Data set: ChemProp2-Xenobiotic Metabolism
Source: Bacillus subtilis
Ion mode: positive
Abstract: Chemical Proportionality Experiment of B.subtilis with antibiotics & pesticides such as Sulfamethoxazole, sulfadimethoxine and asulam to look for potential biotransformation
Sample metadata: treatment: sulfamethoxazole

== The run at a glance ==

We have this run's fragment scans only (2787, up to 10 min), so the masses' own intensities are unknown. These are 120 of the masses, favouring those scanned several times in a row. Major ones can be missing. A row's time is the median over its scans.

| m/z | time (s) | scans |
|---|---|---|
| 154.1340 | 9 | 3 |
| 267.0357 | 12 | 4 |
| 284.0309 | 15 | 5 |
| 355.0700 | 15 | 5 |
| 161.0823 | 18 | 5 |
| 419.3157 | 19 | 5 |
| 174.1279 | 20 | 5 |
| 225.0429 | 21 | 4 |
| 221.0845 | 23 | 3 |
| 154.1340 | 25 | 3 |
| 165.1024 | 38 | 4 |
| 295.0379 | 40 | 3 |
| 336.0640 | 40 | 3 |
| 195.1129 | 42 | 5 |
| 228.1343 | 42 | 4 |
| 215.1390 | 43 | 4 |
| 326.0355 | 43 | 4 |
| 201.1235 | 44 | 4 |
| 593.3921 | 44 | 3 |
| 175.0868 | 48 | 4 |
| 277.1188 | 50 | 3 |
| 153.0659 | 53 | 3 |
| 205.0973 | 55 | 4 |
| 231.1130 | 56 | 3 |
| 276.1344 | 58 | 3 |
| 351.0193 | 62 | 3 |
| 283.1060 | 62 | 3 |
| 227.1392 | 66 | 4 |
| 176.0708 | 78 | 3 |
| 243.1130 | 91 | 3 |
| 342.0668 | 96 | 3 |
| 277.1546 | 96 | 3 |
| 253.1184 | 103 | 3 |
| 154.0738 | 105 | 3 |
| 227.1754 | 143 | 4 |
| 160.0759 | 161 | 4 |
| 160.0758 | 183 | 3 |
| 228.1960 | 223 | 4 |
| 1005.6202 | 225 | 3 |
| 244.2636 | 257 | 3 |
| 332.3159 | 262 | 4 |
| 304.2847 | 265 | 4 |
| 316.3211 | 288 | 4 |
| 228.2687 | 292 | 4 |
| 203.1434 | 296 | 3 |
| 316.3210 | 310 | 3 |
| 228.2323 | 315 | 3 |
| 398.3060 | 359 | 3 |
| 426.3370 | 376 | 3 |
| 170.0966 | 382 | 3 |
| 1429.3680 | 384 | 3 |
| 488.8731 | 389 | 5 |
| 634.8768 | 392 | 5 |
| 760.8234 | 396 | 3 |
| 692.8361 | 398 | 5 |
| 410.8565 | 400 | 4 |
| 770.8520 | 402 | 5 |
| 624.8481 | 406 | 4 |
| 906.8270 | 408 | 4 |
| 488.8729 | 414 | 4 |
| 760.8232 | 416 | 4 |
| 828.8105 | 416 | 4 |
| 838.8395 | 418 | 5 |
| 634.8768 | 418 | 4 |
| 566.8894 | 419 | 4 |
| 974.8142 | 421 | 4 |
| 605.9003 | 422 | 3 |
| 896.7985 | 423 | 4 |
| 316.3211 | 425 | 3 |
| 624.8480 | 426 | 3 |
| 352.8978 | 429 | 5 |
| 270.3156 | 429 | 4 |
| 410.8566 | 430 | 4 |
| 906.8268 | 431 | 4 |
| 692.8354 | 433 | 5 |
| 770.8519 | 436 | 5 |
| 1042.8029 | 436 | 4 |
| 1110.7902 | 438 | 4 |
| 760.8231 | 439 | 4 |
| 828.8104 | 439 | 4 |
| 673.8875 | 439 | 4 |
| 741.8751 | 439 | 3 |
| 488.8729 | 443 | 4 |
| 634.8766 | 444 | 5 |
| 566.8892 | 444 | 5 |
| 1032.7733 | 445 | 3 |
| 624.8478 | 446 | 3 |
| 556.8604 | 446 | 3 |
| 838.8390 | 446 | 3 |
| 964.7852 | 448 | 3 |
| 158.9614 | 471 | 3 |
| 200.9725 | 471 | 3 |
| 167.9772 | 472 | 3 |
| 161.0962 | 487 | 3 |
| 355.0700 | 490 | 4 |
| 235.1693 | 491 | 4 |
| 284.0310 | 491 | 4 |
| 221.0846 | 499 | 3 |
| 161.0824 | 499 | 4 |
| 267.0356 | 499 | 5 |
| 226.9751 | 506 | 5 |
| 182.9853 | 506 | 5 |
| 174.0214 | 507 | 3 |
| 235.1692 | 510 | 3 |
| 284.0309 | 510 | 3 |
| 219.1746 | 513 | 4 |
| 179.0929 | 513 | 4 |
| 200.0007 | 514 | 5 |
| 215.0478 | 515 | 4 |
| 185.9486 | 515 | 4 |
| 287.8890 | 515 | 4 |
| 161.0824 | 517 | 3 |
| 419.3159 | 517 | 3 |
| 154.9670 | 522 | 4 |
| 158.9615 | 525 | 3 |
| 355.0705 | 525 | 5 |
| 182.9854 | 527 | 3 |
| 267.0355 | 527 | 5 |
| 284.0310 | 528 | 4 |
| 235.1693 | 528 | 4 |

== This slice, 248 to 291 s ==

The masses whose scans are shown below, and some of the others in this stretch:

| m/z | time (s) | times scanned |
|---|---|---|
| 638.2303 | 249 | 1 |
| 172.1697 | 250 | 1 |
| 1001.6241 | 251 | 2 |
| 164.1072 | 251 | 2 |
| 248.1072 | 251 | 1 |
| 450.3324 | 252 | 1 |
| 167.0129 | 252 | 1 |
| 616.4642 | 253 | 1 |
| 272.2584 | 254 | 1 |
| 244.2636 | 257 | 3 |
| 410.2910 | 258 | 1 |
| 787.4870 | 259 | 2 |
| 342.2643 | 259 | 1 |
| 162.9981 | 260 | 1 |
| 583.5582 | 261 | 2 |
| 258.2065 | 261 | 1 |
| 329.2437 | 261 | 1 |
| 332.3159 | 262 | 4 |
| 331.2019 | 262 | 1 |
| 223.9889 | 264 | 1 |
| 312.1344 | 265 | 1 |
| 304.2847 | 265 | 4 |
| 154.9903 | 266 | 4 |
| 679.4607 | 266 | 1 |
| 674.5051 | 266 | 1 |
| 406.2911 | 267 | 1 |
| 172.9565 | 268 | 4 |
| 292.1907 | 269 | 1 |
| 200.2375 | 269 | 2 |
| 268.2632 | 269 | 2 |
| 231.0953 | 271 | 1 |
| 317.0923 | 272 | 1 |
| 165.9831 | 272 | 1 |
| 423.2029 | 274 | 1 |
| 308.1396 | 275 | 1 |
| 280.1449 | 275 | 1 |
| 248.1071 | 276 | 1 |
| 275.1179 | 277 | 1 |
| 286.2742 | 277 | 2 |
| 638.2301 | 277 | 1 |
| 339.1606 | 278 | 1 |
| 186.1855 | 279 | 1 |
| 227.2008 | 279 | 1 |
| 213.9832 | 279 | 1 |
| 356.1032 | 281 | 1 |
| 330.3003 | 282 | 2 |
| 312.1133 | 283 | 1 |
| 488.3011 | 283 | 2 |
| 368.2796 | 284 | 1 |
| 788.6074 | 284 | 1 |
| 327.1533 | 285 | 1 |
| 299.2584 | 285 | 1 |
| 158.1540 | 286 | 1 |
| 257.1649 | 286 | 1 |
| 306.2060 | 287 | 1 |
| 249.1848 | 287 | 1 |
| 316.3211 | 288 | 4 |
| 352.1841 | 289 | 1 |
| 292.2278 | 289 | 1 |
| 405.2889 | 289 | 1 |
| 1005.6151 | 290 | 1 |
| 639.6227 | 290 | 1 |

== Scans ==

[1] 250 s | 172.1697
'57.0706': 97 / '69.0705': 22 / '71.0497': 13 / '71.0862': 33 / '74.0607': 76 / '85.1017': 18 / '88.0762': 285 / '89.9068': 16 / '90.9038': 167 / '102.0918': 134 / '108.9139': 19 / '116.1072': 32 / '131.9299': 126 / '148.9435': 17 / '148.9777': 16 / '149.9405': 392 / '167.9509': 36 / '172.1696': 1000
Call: C10H22NO+; most likely C10H21NO as [M+H]+. No structure assigned.

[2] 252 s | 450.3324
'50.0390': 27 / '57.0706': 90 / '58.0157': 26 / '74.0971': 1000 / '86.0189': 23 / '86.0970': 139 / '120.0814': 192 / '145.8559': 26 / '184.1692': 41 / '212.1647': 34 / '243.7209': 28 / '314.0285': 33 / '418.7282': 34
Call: Small ions: 120.0814 C8H10N+, 86.0970 C5H12N+. Often a marker: 120.0814 (phenylalanine immonium); isomers are possible. No confident formula. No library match.

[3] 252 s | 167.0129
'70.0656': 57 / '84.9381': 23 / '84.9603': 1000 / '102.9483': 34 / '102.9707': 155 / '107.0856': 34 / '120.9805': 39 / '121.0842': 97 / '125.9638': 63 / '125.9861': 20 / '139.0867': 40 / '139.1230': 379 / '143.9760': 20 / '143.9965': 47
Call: Reads as inorganic or metal-containing ion. Estimated probability 0.80.

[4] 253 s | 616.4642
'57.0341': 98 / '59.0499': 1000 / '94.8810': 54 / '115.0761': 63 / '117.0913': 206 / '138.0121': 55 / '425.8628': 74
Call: Likely PPG (10), CC(O)COC(C)COC(C)COC(C)COC(C)COC(C)COC(C)COC(C)COC(C)COC(C)CO (C30H62O11, [M+NH4]+). Estimated probability 0.80. Class: Organooxygen compounds.
Peak assignments:
57.0341 C3H5O+
59.0499 C3H7O+
115.0761 C6H11O2+
117.0913 C6H13O2+
Possible structures for C30H62O11 [M+NH4]+ (probability):
PPG (10), CC(O)COC(C)COC(C)COC(C)COC(C)COC(C)COC(C)COC(C)COC(C)COC(C)CO, p=80%
CC(O)COC(C)COC(C)COC(C)COC(C)COCC(C)OCC(C)OCC(C)OCC(C)OCC(C)O, p=6%
none of these, p=14%

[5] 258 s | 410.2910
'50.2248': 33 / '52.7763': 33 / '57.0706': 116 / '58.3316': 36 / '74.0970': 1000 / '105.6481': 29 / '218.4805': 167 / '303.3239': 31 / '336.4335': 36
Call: Ion formula probably C23H40NO5+. Estimated probability 0.78.
Peak assignments:
57.0706 C4H9+
74.0970 C4H12N+

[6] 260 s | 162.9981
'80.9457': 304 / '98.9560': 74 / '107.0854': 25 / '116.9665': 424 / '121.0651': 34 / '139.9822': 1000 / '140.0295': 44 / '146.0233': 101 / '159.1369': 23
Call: Reads as inorganic or metal-containing ion. Estimated probability 0.80.

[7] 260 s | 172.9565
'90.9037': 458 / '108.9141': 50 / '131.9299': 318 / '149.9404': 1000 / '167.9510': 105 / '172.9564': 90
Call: Reads as inorganic or metal-containing ion. Estimated probability 0.80.

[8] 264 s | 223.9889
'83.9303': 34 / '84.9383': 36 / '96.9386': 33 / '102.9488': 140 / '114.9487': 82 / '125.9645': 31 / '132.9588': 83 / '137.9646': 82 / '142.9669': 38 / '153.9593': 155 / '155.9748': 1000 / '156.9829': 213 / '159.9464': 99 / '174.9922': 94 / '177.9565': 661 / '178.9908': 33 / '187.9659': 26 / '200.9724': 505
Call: Reads as inorganic or metal-containing ion. Estimated probability 0.80.

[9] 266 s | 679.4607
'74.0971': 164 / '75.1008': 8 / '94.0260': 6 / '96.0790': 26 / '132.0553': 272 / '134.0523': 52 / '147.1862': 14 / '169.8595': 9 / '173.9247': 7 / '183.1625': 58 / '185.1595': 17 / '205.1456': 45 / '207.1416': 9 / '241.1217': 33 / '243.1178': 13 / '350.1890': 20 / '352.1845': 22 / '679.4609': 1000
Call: The ion is C33H68NaO12+. This ion alone may not settle the call.

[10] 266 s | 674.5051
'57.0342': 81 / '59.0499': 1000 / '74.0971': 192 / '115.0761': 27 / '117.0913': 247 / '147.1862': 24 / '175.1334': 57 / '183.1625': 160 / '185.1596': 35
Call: Likely PPG (11), CC(O)COC(C)COC(C)COC(C)COC(C)COC(C)COC(C)COC(C)COC(C)COC(C)COC(C)CO (C33H68O12, [M+NH4]+). Estimated probability 0.88. Class: Organooxygen compounds.
Peak assignments:
57.0342 C3H5O+
59.0499 C3H7O+
117.0913 C6H13O2+
175.1334 C9H19O3+
Possible structures for C33H68O12 [M+NH4]+ (probability):
PPG (11), CC(O)COC(C)COC(C)COC(C)COC(C)COC(C)COC(C)COC(C)COC(C)COC(C)COC(C)CO, p=88%
none of these, p=12%

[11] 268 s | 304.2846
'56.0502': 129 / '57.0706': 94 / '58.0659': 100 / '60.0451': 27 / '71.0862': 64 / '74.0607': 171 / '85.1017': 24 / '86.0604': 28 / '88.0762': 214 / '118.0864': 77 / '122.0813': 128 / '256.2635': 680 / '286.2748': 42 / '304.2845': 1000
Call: The ion is C17H38NO3+. Estimated probability 0.98. Class: Organonitrogen compounds.
Peak assignments:
56.0502 C3H6N+
57.0706 C4H9+
58.0659 C3H8N+
71.0862 C5H11+
74.0607 C3H8NO+
86.0604 C4H8NO+
88.0762 C4H10NO+
118.0864 C5H12NO2+ (loss of C12H26O)
122.0813 C4H12NO3+ (loss of C13H26)
256.2635 C16H34NO+ (loss of CH4O2)
286.2748 C17H36NO2+ (loss of H2O)
304.2845 C17H38NO3+ (precursor)

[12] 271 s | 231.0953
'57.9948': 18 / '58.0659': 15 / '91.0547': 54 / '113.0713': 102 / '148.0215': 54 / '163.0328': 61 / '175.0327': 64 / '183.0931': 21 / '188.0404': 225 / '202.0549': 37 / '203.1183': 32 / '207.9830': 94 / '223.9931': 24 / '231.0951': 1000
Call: Mass differences fit C4H8 to 175.0327, C5H8 to 163.0328. Small ions: 91.0547 C7H7+. Often a marker: 91.0547 (benzyl or tropylium); isomers are possible. No confident formula. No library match.

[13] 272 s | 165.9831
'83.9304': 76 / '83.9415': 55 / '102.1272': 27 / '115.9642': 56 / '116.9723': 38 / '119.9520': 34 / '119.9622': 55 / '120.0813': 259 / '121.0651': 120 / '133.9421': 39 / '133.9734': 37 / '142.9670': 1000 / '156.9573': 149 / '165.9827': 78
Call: Reads as inorganic or metal-containing ion. Estimated probability 0.80.

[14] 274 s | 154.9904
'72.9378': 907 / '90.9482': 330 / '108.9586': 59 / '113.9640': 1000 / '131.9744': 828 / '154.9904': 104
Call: Reads as inorganic or metal-containing ion. Estimated probability 0.80.

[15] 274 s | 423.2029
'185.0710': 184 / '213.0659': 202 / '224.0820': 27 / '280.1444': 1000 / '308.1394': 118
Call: Tentatively CC(C)CC(NC(=O)c1cc2c(cn1)[nH]c1ccccc12)C(=O)N1CCCC1C(=O)O or a related isomer (C23H26N4O4, [M+H]+). Estimated probability 0.65. Class: Carboxylic acids and derivatives.
Peak assignments:
185.0710 C11H9N2O+
213.0659 C12H9N2O2+
280.1444 C17H18N3O+ (loss of C6H9NO3)
308.1394 C18H18N3O2+ (loss of C5H9NO2)

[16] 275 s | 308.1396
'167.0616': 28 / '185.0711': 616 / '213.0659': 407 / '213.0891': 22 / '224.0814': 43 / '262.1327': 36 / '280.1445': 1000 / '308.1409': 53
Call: [M+H-H2O]+ of C18H19N3O3; probably CC(C)CC(NC(=O)c1cc2c(cn1)[nH]c1ccccc12)C(=O)O or a near isomer. Estimated probability 0.72.
Peak assignments:
185.0711 C11H9N2O+ (loss of C7H9NO)
213.0659 C12H9N2O2+ (loss of C6H9N)
224.0814 C13H10N3O+ (loss of C5H8O)
280.1445 C17H18N3O+ (loss of CO)
308.1409 C18H18N3O2+ (precursor)

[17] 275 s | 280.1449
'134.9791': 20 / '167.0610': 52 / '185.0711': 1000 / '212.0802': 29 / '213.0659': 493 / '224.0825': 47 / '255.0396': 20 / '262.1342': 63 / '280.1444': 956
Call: C17H18N3O+; most likely C17H17N3O as [M+H]+. No structure assigned. Estimated probability 0.85.
Peak assignments:
167.0610 C11H7N2+ (loss of C6H11NO)
185.0711 C11H9N2O+ (loss of C6H9N)
224.0825 C13H10N3O+ (loss of C4H8)
262.1342 C17H16N3+ (loss of H2O)
280.1444 C17H18N3O+ (precursor)

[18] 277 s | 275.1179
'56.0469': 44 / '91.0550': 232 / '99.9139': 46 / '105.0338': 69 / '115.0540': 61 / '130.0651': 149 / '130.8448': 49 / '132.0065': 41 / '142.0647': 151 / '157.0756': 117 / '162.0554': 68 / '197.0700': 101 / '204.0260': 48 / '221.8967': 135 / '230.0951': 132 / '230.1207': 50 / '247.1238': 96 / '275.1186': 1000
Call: Mass differences fit CO to 247.1238, C6H6 to 197.0700. Small ions: 130.0651 C9H8N+, 115.0540 C9H7+. Often a marker: 130.0651 (indole methylene); isomers are possible. No confident formula. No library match.

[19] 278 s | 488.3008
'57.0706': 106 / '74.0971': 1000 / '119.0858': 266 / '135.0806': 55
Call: Ion formula probably C28H42NO6+. This scan alone may not settle the call. Estimated probability 0.73.
Peak assignments:
57.0706 C4H9+
74.0971 C4H12N+
119.0858 C9H11+
135.0806 C9H11O+

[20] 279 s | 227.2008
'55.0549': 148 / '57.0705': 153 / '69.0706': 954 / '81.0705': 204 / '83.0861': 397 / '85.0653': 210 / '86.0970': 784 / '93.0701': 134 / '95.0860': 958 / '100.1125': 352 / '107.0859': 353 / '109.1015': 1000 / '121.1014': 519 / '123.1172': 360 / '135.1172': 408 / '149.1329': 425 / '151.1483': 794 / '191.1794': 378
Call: Mass differences fit 2 H2O to 191.1794. Small ions: 151.1483 C11H19+, 123.1172 C9H15+, 109.1015 C8H13+, 95.0860 C7H11+, 85.0653 C5H9O+, 83.0861 C6H11+, 81.0705 C6H9+. No confident formula. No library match.

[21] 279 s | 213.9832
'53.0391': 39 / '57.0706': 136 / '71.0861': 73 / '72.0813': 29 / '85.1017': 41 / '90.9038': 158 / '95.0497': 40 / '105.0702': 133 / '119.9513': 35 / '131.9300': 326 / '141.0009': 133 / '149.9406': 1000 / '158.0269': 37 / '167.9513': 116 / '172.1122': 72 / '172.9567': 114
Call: Reads as inorganic or metal-containing ion. Estimated probability 0.80.

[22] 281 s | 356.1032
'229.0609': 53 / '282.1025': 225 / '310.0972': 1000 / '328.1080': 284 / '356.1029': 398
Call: Likely Pityriacitrin B, O=C(O)c1cc2c([nH]c3ccccc32)c(C(=O)c2c[nH]c3ccccc23)n1 (C21H13N3O3, [M+H]+). Estimated probability 0.74. Class: Harmala alkaloids.
Peak assignments:
229.0609 C12H9N2O3+ (loss of C9H5N)
282.1025 C19H12N3+ (loss of C2H2O3)
310.0972 C20H12N3O+ (loss of CH2O2)
328.1080 C20H14N3O2+ (loss of CO)
356.1029 C21H14N3O3+ (precursor)
Possible structures for C21H13N3O3 [M+H]+ (probability):
Pityriacitrin B, O=C(O)c1cc2c([nH]c3ccccc32)c(C(=O)c2c[nH]c3ccccc23)n1, p=74%
none of these, p=26%

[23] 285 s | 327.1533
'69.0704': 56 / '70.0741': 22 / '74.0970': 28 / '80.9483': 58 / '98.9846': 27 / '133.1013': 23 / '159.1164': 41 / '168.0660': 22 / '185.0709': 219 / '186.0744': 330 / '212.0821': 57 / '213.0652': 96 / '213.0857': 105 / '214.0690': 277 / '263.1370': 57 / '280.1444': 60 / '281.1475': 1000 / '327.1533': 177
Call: Mass differences fit CH2O2 to 281.1475. Small ions: 69.0704 C5H9+. No confident formula. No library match.

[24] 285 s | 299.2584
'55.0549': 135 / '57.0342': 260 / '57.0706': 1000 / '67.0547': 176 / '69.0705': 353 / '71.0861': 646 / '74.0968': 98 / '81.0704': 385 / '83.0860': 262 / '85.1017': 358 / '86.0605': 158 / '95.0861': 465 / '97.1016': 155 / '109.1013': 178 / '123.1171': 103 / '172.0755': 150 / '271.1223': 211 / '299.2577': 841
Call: A weak lead: MG 15:0, C18H36O4, [M+H-H2O]+. Estimated probability 0.52.
Peak assignments:
55.0549 C4H7+
57.0342 C3H5O+
57.0706 C4H9+
67.0547 C5H7+
69.0705 C5H9+
71.0861 C5H11+
81.0704 C6H9+
83.0860 C6H11+
85.1017 C6H13+
95.0861 C7H11+
97.1016 C7H13+
109.1013 C8H13+ (loss of C10H22O3)
123.1171 C9H15+ (loss of C9H20O3)
299.2577 C18H35O3+ (precursor)

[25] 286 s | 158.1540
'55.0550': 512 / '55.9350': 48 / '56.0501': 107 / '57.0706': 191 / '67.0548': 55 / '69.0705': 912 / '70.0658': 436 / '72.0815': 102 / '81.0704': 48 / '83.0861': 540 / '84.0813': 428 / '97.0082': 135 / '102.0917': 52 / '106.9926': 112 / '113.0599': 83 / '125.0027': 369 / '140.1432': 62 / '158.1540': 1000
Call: C9H20NO+; most likely C9H19NO as [M+H]+. No structure assigned. Estimated probability 0.76.
Peak assignments:
55.0550 C4H7+ (loss of C5H13NO)
56.0501 C3H6N+ (loss of C6H14O)
57.0706 C4H9+ (loss of C5H11NO)
67.0548 C5H7+
69.0705 C5H9+ (loss of C4H11NO)
70.0658 C4H8N+ (loss of C5H12O)
72.0815 C4H10N+ (loss of C5H10O)
81.0704 C6H9+
83.0861 C6H11+ (loss of C3H9NO)
84.0813 C5H10N+ (loss of C4H10O)
102.0917 C5H12NO+ (loss of C4H8)
140.1432 C9H18N+ (loss of H2O)
158.1540 C9H20NO+ (precursor)

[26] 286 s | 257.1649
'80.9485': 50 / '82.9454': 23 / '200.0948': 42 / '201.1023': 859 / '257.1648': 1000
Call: C16H21N2O+; most likely C16H20N2O as [M+H]+. No structure assigned. Estimated probability 0.85.
Peak assignments:
201.1023 C12H13N2O+ (loss of C4H8)
257.1648 C16H21N2O+ (precursor)

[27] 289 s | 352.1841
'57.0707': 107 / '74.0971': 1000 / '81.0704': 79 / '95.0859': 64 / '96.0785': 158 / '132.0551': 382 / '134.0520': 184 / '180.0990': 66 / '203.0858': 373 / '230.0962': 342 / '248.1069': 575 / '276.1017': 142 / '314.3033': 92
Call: Small ions: 95.0859 C7H11+, 81.0704 C6H9+. No confident formula. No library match.

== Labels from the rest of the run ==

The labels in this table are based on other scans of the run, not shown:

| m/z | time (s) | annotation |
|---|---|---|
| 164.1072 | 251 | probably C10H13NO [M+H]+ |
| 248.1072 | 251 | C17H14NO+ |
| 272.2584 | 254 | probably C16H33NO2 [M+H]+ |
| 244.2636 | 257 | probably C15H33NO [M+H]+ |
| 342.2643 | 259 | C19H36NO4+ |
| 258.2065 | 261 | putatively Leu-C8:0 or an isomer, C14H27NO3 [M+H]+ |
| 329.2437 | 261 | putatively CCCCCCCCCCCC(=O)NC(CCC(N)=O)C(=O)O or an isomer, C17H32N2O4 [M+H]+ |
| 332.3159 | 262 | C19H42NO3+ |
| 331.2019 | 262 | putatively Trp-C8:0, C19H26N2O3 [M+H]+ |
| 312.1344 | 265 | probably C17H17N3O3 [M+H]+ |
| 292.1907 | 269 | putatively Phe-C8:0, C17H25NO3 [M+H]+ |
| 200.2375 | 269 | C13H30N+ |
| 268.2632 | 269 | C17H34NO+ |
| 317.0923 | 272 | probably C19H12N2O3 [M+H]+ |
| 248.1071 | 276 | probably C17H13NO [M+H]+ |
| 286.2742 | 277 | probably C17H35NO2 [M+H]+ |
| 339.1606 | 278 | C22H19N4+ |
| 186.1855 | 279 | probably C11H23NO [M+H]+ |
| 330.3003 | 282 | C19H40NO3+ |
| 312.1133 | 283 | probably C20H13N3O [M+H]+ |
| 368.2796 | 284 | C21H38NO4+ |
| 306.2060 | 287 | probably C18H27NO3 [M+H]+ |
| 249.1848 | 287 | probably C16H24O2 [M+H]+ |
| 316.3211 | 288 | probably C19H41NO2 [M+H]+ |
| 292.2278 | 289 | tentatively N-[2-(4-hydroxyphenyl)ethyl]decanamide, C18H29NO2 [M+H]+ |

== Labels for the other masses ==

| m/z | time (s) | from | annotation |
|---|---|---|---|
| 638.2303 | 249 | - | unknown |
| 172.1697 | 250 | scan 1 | probably C10H21NO [M+H]+ |
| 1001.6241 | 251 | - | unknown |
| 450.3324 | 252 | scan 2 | unknown |
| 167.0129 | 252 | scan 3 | probably an inorganic or metal-containing ion |
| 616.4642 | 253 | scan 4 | likely PPG (10), C30H62O11 [M+NH4]+, usually a lab contaminant |
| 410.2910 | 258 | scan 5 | tentatively C23H40NO5+ |
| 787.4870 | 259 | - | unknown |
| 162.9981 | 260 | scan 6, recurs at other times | probably an inorganic or metal-containing ion (perhaps background, or a peak's tail) |
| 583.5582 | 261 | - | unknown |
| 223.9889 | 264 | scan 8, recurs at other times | probably an inorganic or metal-containing ion (perhaps background, or a peak's tail) |
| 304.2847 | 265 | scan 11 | C17H38NO3+ |
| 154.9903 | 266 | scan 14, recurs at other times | probably an inorganic or metal-containing ion (perhaps background, or a peak's tail) |
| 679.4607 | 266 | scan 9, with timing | probably [M+Na]+ of the molecule that gives 674.5051 (likely PPG (11)), usually a lab contaminant |
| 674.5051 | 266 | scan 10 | likely PPG (11), C33H68O12 [M+NH4]+, usually a lab contaminant |
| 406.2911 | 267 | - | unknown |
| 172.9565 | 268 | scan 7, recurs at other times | probably an inorganic or metal-containing ion (perhaps background, or a peak's tail) |
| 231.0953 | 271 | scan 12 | unknown |
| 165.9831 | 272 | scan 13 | probably an inorganic or metal-containing ion |
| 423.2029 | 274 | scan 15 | tentatively CC(C)CC(NC(=O)c1cc2c(cn1)[nH]c1ccccc12)C(=O)N1CCCC1C(=O)O or an isomer, C23H26N4O4 [M+H]+ |
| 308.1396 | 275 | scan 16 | likely CC(C)CC(NC(=O)c1cc2c(cn1)[nH]c1ccccc12)C(=O)O or an isomer, C18H19N3O3 [M+H-H2O]+ |
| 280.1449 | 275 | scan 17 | probably C17H17N3O [M+H]+ |
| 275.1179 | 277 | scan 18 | unknown |
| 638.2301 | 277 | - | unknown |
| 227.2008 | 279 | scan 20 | unknown |
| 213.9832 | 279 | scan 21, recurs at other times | probably an inorganic or metal-containing ion (perhaps background, or a peak's tail) |
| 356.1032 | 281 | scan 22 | likely Pityriacitrin B, C21H13N3O3 [M+H]+ |
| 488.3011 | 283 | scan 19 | tentatively C28H42NO6+ |
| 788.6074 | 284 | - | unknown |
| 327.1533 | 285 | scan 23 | unknown |
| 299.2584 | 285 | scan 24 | tentatively MG 15:0, C18H36O4 [M+H-H2O]+ |
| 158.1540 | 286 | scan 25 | probably C9H19NO [M+H]+ |
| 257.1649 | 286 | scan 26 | probably C16H20N2O [M+H]+ |
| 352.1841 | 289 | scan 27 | unknown |
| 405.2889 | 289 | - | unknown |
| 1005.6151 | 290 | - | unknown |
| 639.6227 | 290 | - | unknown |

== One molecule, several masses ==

- At 266 s, 2 masses probably come from one molecule, likely PPG (11) (C33H68O12), usually a lab contaminant: 674.5051 [M+NH4]+ and 679.4607 [M+Na]+.